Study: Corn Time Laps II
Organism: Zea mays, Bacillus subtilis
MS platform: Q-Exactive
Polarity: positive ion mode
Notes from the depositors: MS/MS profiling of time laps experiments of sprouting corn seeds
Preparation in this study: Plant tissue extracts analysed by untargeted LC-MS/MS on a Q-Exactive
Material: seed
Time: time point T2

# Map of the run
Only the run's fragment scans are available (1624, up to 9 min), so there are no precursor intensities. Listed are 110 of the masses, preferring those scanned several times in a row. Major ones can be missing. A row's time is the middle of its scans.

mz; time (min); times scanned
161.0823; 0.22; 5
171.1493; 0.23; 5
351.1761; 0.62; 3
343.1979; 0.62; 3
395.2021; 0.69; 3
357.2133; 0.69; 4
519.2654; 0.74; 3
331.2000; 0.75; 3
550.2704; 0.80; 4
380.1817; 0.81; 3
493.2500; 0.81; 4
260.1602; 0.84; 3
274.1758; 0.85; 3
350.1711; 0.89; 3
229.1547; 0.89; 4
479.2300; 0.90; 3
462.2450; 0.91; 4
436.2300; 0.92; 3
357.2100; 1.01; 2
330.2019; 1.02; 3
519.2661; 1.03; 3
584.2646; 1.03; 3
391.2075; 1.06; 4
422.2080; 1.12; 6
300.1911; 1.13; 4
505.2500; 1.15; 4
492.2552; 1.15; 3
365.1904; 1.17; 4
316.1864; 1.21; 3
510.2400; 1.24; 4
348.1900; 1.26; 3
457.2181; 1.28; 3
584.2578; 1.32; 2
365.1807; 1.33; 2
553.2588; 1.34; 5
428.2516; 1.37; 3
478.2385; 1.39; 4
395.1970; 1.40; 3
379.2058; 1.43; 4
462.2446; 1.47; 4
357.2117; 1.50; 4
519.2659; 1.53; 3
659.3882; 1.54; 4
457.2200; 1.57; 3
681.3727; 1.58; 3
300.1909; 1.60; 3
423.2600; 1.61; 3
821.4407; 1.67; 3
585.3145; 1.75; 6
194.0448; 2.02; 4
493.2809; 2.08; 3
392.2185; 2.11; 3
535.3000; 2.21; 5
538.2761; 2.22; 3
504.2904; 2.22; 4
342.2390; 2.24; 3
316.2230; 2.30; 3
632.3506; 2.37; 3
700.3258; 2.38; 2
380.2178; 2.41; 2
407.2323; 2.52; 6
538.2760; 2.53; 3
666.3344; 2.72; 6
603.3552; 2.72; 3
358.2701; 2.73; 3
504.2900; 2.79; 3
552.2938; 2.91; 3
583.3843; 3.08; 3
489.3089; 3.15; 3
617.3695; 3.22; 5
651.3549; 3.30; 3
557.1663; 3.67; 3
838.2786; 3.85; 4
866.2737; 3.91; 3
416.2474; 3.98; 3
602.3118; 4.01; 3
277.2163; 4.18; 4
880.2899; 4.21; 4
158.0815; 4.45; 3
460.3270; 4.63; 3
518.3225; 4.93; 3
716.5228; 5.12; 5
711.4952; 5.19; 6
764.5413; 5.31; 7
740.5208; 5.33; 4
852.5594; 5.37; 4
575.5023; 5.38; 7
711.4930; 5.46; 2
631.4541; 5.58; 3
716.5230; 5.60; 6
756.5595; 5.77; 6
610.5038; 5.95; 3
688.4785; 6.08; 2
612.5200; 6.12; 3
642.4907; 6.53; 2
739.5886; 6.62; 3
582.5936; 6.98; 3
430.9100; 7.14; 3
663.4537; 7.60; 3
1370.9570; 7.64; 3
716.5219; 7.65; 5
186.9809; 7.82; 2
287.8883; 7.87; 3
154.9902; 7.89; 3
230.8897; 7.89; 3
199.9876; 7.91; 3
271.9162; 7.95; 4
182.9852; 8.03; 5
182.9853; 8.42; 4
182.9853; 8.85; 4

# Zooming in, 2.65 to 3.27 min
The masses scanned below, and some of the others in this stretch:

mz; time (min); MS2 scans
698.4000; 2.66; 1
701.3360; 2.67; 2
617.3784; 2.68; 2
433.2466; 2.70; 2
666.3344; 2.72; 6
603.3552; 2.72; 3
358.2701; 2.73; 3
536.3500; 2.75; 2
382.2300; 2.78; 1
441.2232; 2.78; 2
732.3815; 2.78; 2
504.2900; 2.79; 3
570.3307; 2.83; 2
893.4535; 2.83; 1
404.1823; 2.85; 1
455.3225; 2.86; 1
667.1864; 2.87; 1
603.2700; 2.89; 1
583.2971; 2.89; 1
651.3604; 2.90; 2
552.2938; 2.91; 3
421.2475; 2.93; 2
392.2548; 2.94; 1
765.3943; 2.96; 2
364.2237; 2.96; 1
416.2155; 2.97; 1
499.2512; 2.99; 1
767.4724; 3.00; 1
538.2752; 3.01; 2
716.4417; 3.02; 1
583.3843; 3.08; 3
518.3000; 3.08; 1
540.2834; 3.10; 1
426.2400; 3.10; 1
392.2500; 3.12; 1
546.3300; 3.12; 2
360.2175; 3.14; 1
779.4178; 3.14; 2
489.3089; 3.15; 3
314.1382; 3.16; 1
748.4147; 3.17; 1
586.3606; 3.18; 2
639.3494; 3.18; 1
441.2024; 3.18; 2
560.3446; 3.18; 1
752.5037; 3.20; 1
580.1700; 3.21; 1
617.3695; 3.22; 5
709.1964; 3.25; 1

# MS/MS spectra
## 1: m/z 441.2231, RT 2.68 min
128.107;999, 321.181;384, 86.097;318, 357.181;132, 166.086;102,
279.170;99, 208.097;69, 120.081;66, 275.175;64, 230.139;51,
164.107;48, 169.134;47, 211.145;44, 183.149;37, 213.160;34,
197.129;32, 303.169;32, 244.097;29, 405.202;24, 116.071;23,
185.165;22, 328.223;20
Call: Likely formula C21H32N2O8 ([M+H]+, ion C21H33N2O8+). (p = 0.90). Class: Carboxylic acids and derivatives.
Annotated peaks: 86.097 C5H12N+; 120.081 C8H10N+; 128.107 C7H14NO+; 164.107 C10H14NO+; 166.086 C9H12NO2+; 169.134 C9H17N2O+; 208.097 C11H14NO3+; 211.145 C11H19N2O2+; 230.139 C11H20NO4+; 275.175 C16H23N2O2+ (loss of C5H10O6); 279.170 C15H23N2O3+ (loss of C6H10O5); 321.181 C17H25N2O4+ (loss of C4H8O4); 357.181 C20H25N2O4+
Candidates for C21H32N2O8 [M+H]+, with the chance of each: 0.11 CC(C)CC(NC1OC(CO)C(O)C(O)C1O)C(=O)NC(Cc1ccccc1)C(=O)O (in silico); 0.89 not listed

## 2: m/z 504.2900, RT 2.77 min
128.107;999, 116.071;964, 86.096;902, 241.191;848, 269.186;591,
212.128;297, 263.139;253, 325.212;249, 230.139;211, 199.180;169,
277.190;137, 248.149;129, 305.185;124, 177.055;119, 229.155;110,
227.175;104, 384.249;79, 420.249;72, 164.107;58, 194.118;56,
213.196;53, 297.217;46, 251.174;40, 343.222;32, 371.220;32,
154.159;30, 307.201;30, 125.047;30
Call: Likely formula C23H41N3O9 ([M+H]+, ion C23H42N3O9+). (p = 0.79).
Annotated peaks: 86.096 C5H12N+; 116.071 C5H10NO2+; 128.107 C7H14NO+; 164.107 C10H14NO+; 177.055 C10H9O3+; 194.118 C11H16NO2+; 199.180 C11H23N2O+; 212.128 C11H18NO3+; 213.196 C12H25N2O+; 227.175 C12H23N2O2+; 229.155 C11H21N2O3+; 230.139 C11H20NO4+; 241.191 C13H25N2O2+; 248.149 C11H22NO5+; 251.174 C14H23N2O2+; 263.139 C14H19N2O3+; 269.186 C14H25N2O3+; 277.190 C16H25N2O2+; 297.217 C16H29N2O3+; 325.212 C17H29N2O4+ (loss of C6H13NO5); 384.249 C19H34N3O5+ (loss of C4H8O4); 420.249 C22H34N3O5+

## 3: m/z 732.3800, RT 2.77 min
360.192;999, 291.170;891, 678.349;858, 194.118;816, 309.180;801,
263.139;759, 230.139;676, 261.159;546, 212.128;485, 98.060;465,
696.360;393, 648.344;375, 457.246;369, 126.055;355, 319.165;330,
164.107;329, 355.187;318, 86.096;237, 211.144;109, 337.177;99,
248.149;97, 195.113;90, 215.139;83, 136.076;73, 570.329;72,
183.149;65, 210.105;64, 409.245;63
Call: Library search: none. No confident formula. Neutral losses: 2 H2O to 696.360, 3 H2O to 678.349. Fragments with one fitting formula: 86.096 C5H12N+.

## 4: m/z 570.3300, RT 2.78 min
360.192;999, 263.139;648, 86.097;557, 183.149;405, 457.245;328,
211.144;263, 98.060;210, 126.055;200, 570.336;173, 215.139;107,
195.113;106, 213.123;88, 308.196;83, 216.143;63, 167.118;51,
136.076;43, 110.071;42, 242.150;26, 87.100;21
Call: Likely formula C30H43N5O6 ([M+H]+, ion C30H44N5O6+). (p = 0.89). Class: Polypeptides.
Annotated peaks: 86.097 C5H12N+; 98.060 C5H8NO+; 110.071 C5H8N3+; 126.055 C6H8NO2+; 136.076 C8H10NO+; 167.118 C9H15N2O+; 183.149 C10H19N2O+; 195.113 C10H15N2O2+; 211.144 C11H19N2O2+; 213.123 C10H17N2O3+; 215.139 C10H19N2O3+; 263.139 C14H19N2O3+; 308.196 C16H26N3O3+; 360.192 C19H26N3O4+; 457.245 C24H33N4O5+ (loss of C6H11NO)

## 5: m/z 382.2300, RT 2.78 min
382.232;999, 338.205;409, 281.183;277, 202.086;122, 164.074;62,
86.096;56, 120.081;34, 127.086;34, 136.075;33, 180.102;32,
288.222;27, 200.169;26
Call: Likely formula C17H33N3O5 ([M+Na]+, ion C17H33N3NaO5+). (p = 0.87). Class: Polypeptides.
Annotated peaks: 86.096 C5H12N+; 120.081 C8H10N+; 127.086 C6H11N2O+; 136.075 C8H10NO+; 180.102 C10H14NO2+; 202.086 C12H12NO2+; 281.183 C13H26N2NaO3+ (loss of C4H7NO2); 382.232 C17H33N3NaO5+ (precursor)

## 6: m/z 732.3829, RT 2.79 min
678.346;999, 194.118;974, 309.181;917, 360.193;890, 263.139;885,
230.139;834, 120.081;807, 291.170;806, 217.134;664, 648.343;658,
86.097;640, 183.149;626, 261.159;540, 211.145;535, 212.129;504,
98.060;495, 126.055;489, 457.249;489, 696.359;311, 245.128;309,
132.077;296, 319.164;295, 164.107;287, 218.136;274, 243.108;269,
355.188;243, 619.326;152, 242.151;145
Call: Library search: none. No confident formula. Fragments with one fitting formula: 120.081 C8H10N+, 86.097 C5H12N+.

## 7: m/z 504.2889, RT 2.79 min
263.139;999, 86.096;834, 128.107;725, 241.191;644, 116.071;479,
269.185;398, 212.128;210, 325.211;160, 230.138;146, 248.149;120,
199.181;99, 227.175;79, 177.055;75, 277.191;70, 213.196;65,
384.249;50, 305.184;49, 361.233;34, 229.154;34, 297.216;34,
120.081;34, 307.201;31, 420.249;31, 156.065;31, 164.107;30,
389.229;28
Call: Likely formula C23H41N3O9 ([M+H]+, ion C23H42N3O9+). (p = 0.79).
Annotated peaks: 86.096 C5H12N+; 116.071 C5H10NO2+; 128.107 C7H14NO+; 177.055 C10H9O3+; 199.181 C11H23N2O+; 212.128 C11H18NO3+; 213.196 C12H25N2O+; 227.175 C12H23N2O2+; 230.138 C11H20NO4+; 241.191 C13H25N2O2+; 248.149 C11H22NO5+; 263.139 C14H19N2O3+; 269.185 C14H25N2O3+; 277.191 C16H25N2O2+; 325.211 C17H29N2O4+ (loss of C6H13NO5); 384.249 C19H34N3O5+ (loss of C4H8O4)

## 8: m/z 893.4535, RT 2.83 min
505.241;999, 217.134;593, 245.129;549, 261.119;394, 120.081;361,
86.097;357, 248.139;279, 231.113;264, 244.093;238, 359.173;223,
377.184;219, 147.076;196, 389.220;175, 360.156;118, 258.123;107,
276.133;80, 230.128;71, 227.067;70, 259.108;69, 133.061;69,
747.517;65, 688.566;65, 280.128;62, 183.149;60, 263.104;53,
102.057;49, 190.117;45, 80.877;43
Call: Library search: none. No confident formula. Fragments with one fitting formula: 120.081 C8H10N+, 86.097 C5H12N+.

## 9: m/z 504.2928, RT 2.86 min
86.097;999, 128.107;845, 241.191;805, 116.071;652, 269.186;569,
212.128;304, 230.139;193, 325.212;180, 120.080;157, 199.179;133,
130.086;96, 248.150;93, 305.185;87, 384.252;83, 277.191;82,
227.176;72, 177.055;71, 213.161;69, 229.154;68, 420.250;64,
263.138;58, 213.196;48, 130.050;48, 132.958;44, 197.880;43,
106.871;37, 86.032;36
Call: Likely formula C23H41N3O9 ([M+H]+, ion C23H42N3O9+). (p = 0.78).
Annotated peaks: 86.097 C5H12N+; 116.071 C5H10NO2+; 120.080 C8H10N+; 128.107 C7H14NO+; 130.050 C5H8NO3+; 130.086 C6H12NO2+; 177.055 C10H9O3+; 199.179 C11H23N2O+; 212.128 C11H18NO3+; 213.161 C11H21N2O2+; 213.196 C12H25N2O+; 227.176 C12H23N2O2+; 229.154 C11H21N2O3+; 230.139 C11H20NO4+; 241.191 C13H25N2O2+; 248.150 C11H22NO5+; 263.138 C14H19N2O3+; 269.186 C14H25N2O3+; 277.191 C16H25N2O2+; 325.212 C17H29N2O4+ (loss of C6H13NO5); 384.252 C19H34N3O5+ (loss of C4H8O4); 420.250 C22H34N3O5+

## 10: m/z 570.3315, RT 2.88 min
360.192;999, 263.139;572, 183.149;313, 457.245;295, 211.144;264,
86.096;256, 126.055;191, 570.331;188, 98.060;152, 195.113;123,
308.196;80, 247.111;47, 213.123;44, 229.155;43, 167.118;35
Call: Likely formula C30H43N5O6 ([M+H]+, ion C30H44N5O6+). (p = 0.89). Class: Polypeptides.
Annotated peaks: 86.096 C5H12N+; 98.060 C5H8NO+; 126.055 C6H8NO2+; 183.149 C10H19N2O+; 195.113 C10H15N2O2+; 211.144 C11H19N2O2+; 213.123 C10H17N2O3+; 229.155 C11H21N2O3+; 247.111 C18H15O+; 263.139 C14H19N2O3+; 308.196 C16H26N3O3+; 360.192 C19H26N3O4+; 457.245 C24H33N4O5+ (loss of C6H11NO); 570.331 C30H44N5O6+ (precursor)

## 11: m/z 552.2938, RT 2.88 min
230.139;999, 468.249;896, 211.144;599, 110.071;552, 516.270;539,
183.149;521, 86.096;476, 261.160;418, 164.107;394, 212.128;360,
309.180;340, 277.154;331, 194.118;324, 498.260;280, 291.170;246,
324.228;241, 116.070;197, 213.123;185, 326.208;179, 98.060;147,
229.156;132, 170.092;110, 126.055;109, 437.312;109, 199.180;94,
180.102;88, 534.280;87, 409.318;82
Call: Best ion formula, uncertain: C27H42N3O9+. (p = 0.52).
Annotated peaks: 86.096 C5H12N+; 98.060 C5H8NO+; 110.071 C5H8N3+; 116.070 C5H10NO2+; 126.055 C6H8NO2+; 164.107 C10H14NO+; 170.092 C7H12N3O2+; 180.102 C10H14NO2+; 183.149 C10H19N2O+; 194.118 C11H16NO2+; 199.180 C11H23N2O+; 211.144 C11H19N2O2+; 212.128 C11H18NO3+; 213.123 C10H17N2O3+; 229.156 C11H21N2O3+; 230.139 C11H20NO4+; 261.160 C15H21N2O2+; 277.154 C15H21N2O3+; 291.170 C16H23N2O3+; 309.180 C16H25N2O4+; 324.228 C17H30N3O3+; 326.208 C16H28N3O4+; 468.249 C26H34N3O5+; 498.260 C27H36N3O6+ (loss of 3 H2O); 516.270 C27H38N3O7+ (loss of 2 H2O); 534.280 C27H40N3O8+ (loss of H2O)

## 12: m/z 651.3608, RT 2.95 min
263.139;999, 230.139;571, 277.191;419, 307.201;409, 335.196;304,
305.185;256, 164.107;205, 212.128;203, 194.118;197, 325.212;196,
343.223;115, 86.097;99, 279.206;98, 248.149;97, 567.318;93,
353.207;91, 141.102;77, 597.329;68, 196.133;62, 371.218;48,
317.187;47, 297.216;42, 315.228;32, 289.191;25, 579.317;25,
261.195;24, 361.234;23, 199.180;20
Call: Likely formula C32H50N4O10 ([M+H]+, ion C32H51N4O10+). This scan alone may not settle the call. (p = 0.74).
Annotated peaks: 86.097 C5H12N+; 141.102 C7H13N2O+; 164.107 C10H14NO+; 194.118 C11H16NO2+; 196.133 C11H18NO2+; 212.128 C11H18NO3+; 230.139 C11H20NO4+; 248.149 C11H22NO5+; 263.139 C14H19N2O3+; 277.191 C16H25N2O2+; 279.206 C16H27N2O2+; 297.216 C16H29N2O3+; 305.185 C17H25N2O3+; 307.201 C17H27N2O3+; 317.187 C18H25N2O3+; 325.212 C17H29N2O4+; 335.196 C18H27N2O4+; 343.223 C17H31N2O5+; 353.207 C18H29N2O5+; 371.218 C18H31N2O6+; 597.329 C32H45N4O7+ (loss of 3 H2O)

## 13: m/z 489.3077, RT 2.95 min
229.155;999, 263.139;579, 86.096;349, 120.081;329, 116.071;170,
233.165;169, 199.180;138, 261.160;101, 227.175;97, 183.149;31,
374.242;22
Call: Best ion formula, uncertain: C26H41N4O5+. (p = 0.86).
Annotated peaks: 86.096 C5H12N+; 116.071 C5H10NO2+; 120.081 C8H10N+; 199.180 C11H23N2O+; 227.175 C12H23N2O2+; 229.155 C11H21N2O3+; 233.165 C14H21N2O+; 261.160 C15H21N2O2+; 263.139 C14H19N2O3+

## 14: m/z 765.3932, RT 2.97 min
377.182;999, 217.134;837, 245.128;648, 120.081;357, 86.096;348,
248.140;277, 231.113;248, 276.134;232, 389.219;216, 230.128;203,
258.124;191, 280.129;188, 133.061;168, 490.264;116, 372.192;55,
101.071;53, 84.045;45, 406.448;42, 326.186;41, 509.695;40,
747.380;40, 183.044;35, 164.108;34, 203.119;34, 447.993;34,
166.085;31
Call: Likely formula C38H52N8O9 ([M+H]+, ion C38H53N8O9+). (p = 0.85). Class: Polypeptides.
Annotated peaks: 84.045 C4H6NO+; 86.096 C5H12N+; 101.071 C4H9N2O+; 120.081 C8H10N+; 133.061 C4H9N2O3+; 217.134 C13H17N2O+; 230.128 C13H16N3O+; 231.113 C13H15N2O2+; 245.128 C14H17N2O2+; 248.140 C13H18N3O2+; 258.124 C14H16N3O2+; 276.134 C14H18N3O3+; 326.186 C19H24N3O2+

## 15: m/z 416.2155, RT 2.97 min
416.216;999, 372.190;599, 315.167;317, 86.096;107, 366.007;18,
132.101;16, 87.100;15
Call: Likely formula C20H31N3O5 ([M+Na]+, ion C20H31N3NaO5+). (p = 0.77).
Annotated peaks: 86.096 C5H12N+; 315.167 C16H24N2NaO3+ (loss of C4H7NO2); 416.216 C20H31N3NaO5+ (precursor)

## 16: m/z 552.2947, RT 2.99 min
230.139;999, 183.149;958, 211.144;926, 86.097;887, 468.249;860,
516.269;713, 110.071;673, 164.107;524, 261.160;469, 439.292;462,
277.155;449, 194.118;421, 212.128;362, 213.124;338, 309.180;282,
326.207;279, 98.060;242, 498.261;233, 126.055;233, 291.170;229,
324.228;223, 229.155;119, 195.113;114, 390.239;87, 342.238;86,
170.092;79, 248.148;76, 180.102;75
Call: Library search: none. No confident formula. Neutral losses: 3 H2O to 498.261. Fragments with one fitting formula: 86.097 C5H12N+.

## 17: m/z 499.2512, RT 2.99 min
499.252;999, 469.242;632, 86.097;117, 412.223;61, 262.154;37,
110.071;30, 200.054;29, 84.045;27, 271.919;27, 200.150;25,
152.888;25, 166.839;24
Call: Best ion formula, uncertain: C24H36N4NaO6+. Another ion of the same compound would help confirm this. (p = 0.74).
Annotated peaks: 84.045 C4H6NO+; 86.097 C5H12N+; 110.071 C5H8N3+; 200.054 C6H11NNaO5+; 469.242 C23H34N4NaO5+ (loss of CH2O); 499.252 C24H36N4NaO6+ (precursor)

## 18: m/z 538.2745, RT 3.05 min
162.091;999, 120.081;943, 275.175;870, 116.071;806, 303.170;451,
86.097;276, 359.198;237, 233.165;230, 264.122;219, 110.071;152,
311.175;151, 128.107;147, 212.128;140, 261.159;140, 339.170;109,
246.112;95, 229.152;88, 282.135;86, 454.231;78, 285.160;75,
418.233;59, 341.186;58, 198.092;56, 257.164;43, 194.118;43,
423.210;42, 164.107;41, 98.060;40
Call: Likely formula C26H39N3O9 ([M+H]+, ion C26H40N3O9+). (p = 0.86). Class: Carboxylic acids and derivatives.
Annotated peaks: 86.097 C5H12N+; 98.060 C5H8NO+; 110.071 C5H8N3+; 116.071 C5H10NO2+; 120.081 C8H10N+; 128.107 C7H14NO+; 162.091 C10H12NO+; 164.107 C10H14NO+; 194.118 C11H16NO2+; 198.092 C13H12NO+; 212.128 C11H18NO3+; 233.165 C14H21N2O+; 246.112 C14H16NO3+; 257.164 C16H21N2O+; 261.159 C15H21N2O2+; 264.122 C14H18NO4+; 275.175 C16H23N2O2+; 282.135 C14H20NO5+; 285.160 C17H21N2O2+; 303.170 C17H23N2O3+; 311.175 C19H23N2O2+; 339.170 C17H25NO6+•; 341.186 C20H25N2O3+ (loss of C6H15NO6); 359.198 C20H27N2O4+ (loss of C6H13NO5); 418.233 C22H32N3O5+ (loss of C4H8O4); 423.210 C21H31N2O7+ (loss of C5H9NO2)
Candidates for C26H39N3O9 [M+H]+, with the chance of each: 0.12 CC(C)CC(NC(=O)C(Cc1ccccc1)NCC(=O)C(O)C(O)C(O)CO)C(=O)N1CCCC1C(=O)O (in silico); 0.03 CC(C)CC(NC(=O)C(Cc1ccccc1)NC1OC(CO)C(O)C(O)C1O)C(=O)N1CCCC1C(=O)O (in silico); 0.85 not listed

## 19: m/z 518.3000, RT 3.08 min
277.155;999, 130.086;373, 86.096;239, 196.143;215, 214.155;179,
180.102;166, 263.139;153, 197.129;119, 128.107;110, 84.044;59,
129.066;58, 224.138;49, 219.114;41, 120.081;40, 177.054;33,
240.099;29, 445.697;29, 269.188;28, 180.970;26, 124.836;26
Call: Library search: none. No confident formula. Fragments with one fitting formula: 86.096 C5H12N+, 84.044 C4H6NO+.

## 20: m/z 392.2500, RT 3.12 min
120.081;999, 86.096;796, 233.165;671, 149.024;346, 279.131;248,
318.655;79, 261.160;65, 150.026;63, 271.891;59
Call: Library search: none. No confident formula. Fragments with one fitting formula: 120.081 C8H10N+, 86.096 C5H12N+.

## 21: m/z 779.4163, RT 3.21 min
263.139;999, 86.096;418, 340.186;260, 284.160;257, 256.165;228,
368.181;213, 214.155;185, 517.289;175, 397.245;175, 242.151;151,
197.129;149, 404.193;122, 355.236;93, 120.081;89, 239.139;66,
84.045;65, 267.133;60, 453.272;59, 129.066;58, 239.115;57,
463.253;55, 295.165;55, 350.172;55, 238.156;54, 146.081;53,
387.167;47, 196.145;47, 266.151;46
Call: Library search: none. No confident formula. Fragments with one fitting formula: 146.081 C6H12NO3+, 120.081 C8H10N+, 86.096 C5H12N+, 84.045 C4H6NO+.

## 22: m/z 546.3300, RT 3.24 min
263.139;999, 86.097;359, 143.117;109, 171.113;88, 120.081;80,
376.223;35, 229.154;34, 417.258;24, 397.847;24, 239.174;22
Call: Likely formula C28H43N5O6 ([M+H]+, ion C28H44N5O6+). (p = 0.86).
Annotated peaks: 86.097 C5H12N+; 120.081 C8H10N+; 143.117 C7H15N2O+; 171.113 C8H15N2O2+; 263.139 C14H19N2O3+

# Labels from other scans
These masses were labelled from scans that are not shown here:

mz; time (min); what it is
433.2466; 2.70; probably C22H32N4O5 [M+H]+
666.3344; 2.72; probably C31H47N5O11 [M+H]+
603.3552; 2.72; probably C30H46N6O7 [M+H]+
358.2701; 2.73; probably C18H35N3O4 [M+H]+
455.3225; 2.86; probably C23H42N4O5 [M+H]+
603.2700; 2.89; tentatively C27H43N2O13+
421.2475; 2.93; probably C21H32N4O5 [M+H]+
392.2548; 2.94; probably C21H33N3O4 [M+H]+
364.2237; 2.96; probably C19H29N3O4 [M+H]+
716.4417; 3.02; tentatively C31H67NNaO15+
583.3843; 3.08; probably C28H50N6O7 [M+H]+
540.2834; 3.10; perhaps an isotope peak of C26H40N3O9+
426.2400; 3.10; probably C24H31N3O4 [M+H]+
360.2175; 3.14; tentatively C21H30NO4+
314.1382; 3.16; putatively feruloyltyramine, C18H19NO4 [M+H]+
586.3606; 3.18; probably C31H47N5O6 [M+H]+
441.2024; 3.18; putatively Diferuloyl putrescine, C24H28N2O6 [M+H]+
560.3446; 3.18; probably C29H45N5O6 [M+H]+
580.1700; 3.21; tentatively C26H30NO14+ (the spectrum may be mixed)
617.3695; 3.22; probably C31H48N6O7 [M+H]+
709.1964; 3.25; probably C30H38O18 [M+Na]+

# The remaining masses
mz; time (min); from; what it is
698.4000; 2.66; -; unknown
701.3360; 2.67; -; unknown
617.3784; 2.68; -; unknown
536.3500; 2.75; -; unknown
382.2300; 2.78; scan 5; probably C17H33N3O5 [M+Na]+
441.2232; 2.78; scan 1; probably C21H32N2O8 [M+H]+
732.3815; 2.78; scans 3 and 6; unknown
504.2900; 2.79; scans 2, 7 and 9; probably C23H41N3O9 [M+H]+
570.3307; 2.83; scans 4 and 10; probably C30H43N5O6 [M+H]+
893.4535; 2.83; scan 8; unknown
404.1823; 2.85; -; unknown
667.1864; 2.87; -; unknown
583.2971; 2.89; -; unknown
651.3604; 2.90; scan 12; probably C32H50N4O10 [M+H]+
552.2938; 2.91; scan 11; tentatively C27H42N3O9+
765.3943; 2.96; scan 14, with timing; probably C38H52N8O9 [M+H]+, though it may just be [2M+K]+ of the molecule that gives 364.2237 (C19H29N3O4)
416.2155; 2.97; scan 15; probably C20H31N3O5 [M+Na]+
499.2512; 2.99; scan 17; tentatively C24H36N4NaO6+
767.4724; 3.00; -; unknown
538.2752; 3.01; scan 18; probably C26H39N3O9 [M+H]+
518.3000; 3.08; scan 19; unknown
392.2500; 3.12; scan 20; unknown
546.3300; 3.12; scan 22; probably C28H43N5O6 [M+H]+
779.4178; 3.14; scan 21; unknown
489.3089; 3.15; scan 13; tentatively C26H41N4O5+
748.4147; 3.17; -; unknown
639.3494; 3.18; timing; probably [M+Na]+ of the molecule that gives 617.3695 (C31H48N6O7)
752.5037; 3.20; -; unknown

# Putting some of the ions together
- At 3.22 min, 2 masses probably come from one molecule, C31H48N6O7: 617.3695 [M+H]+ and 639.3494 [M+Na]+.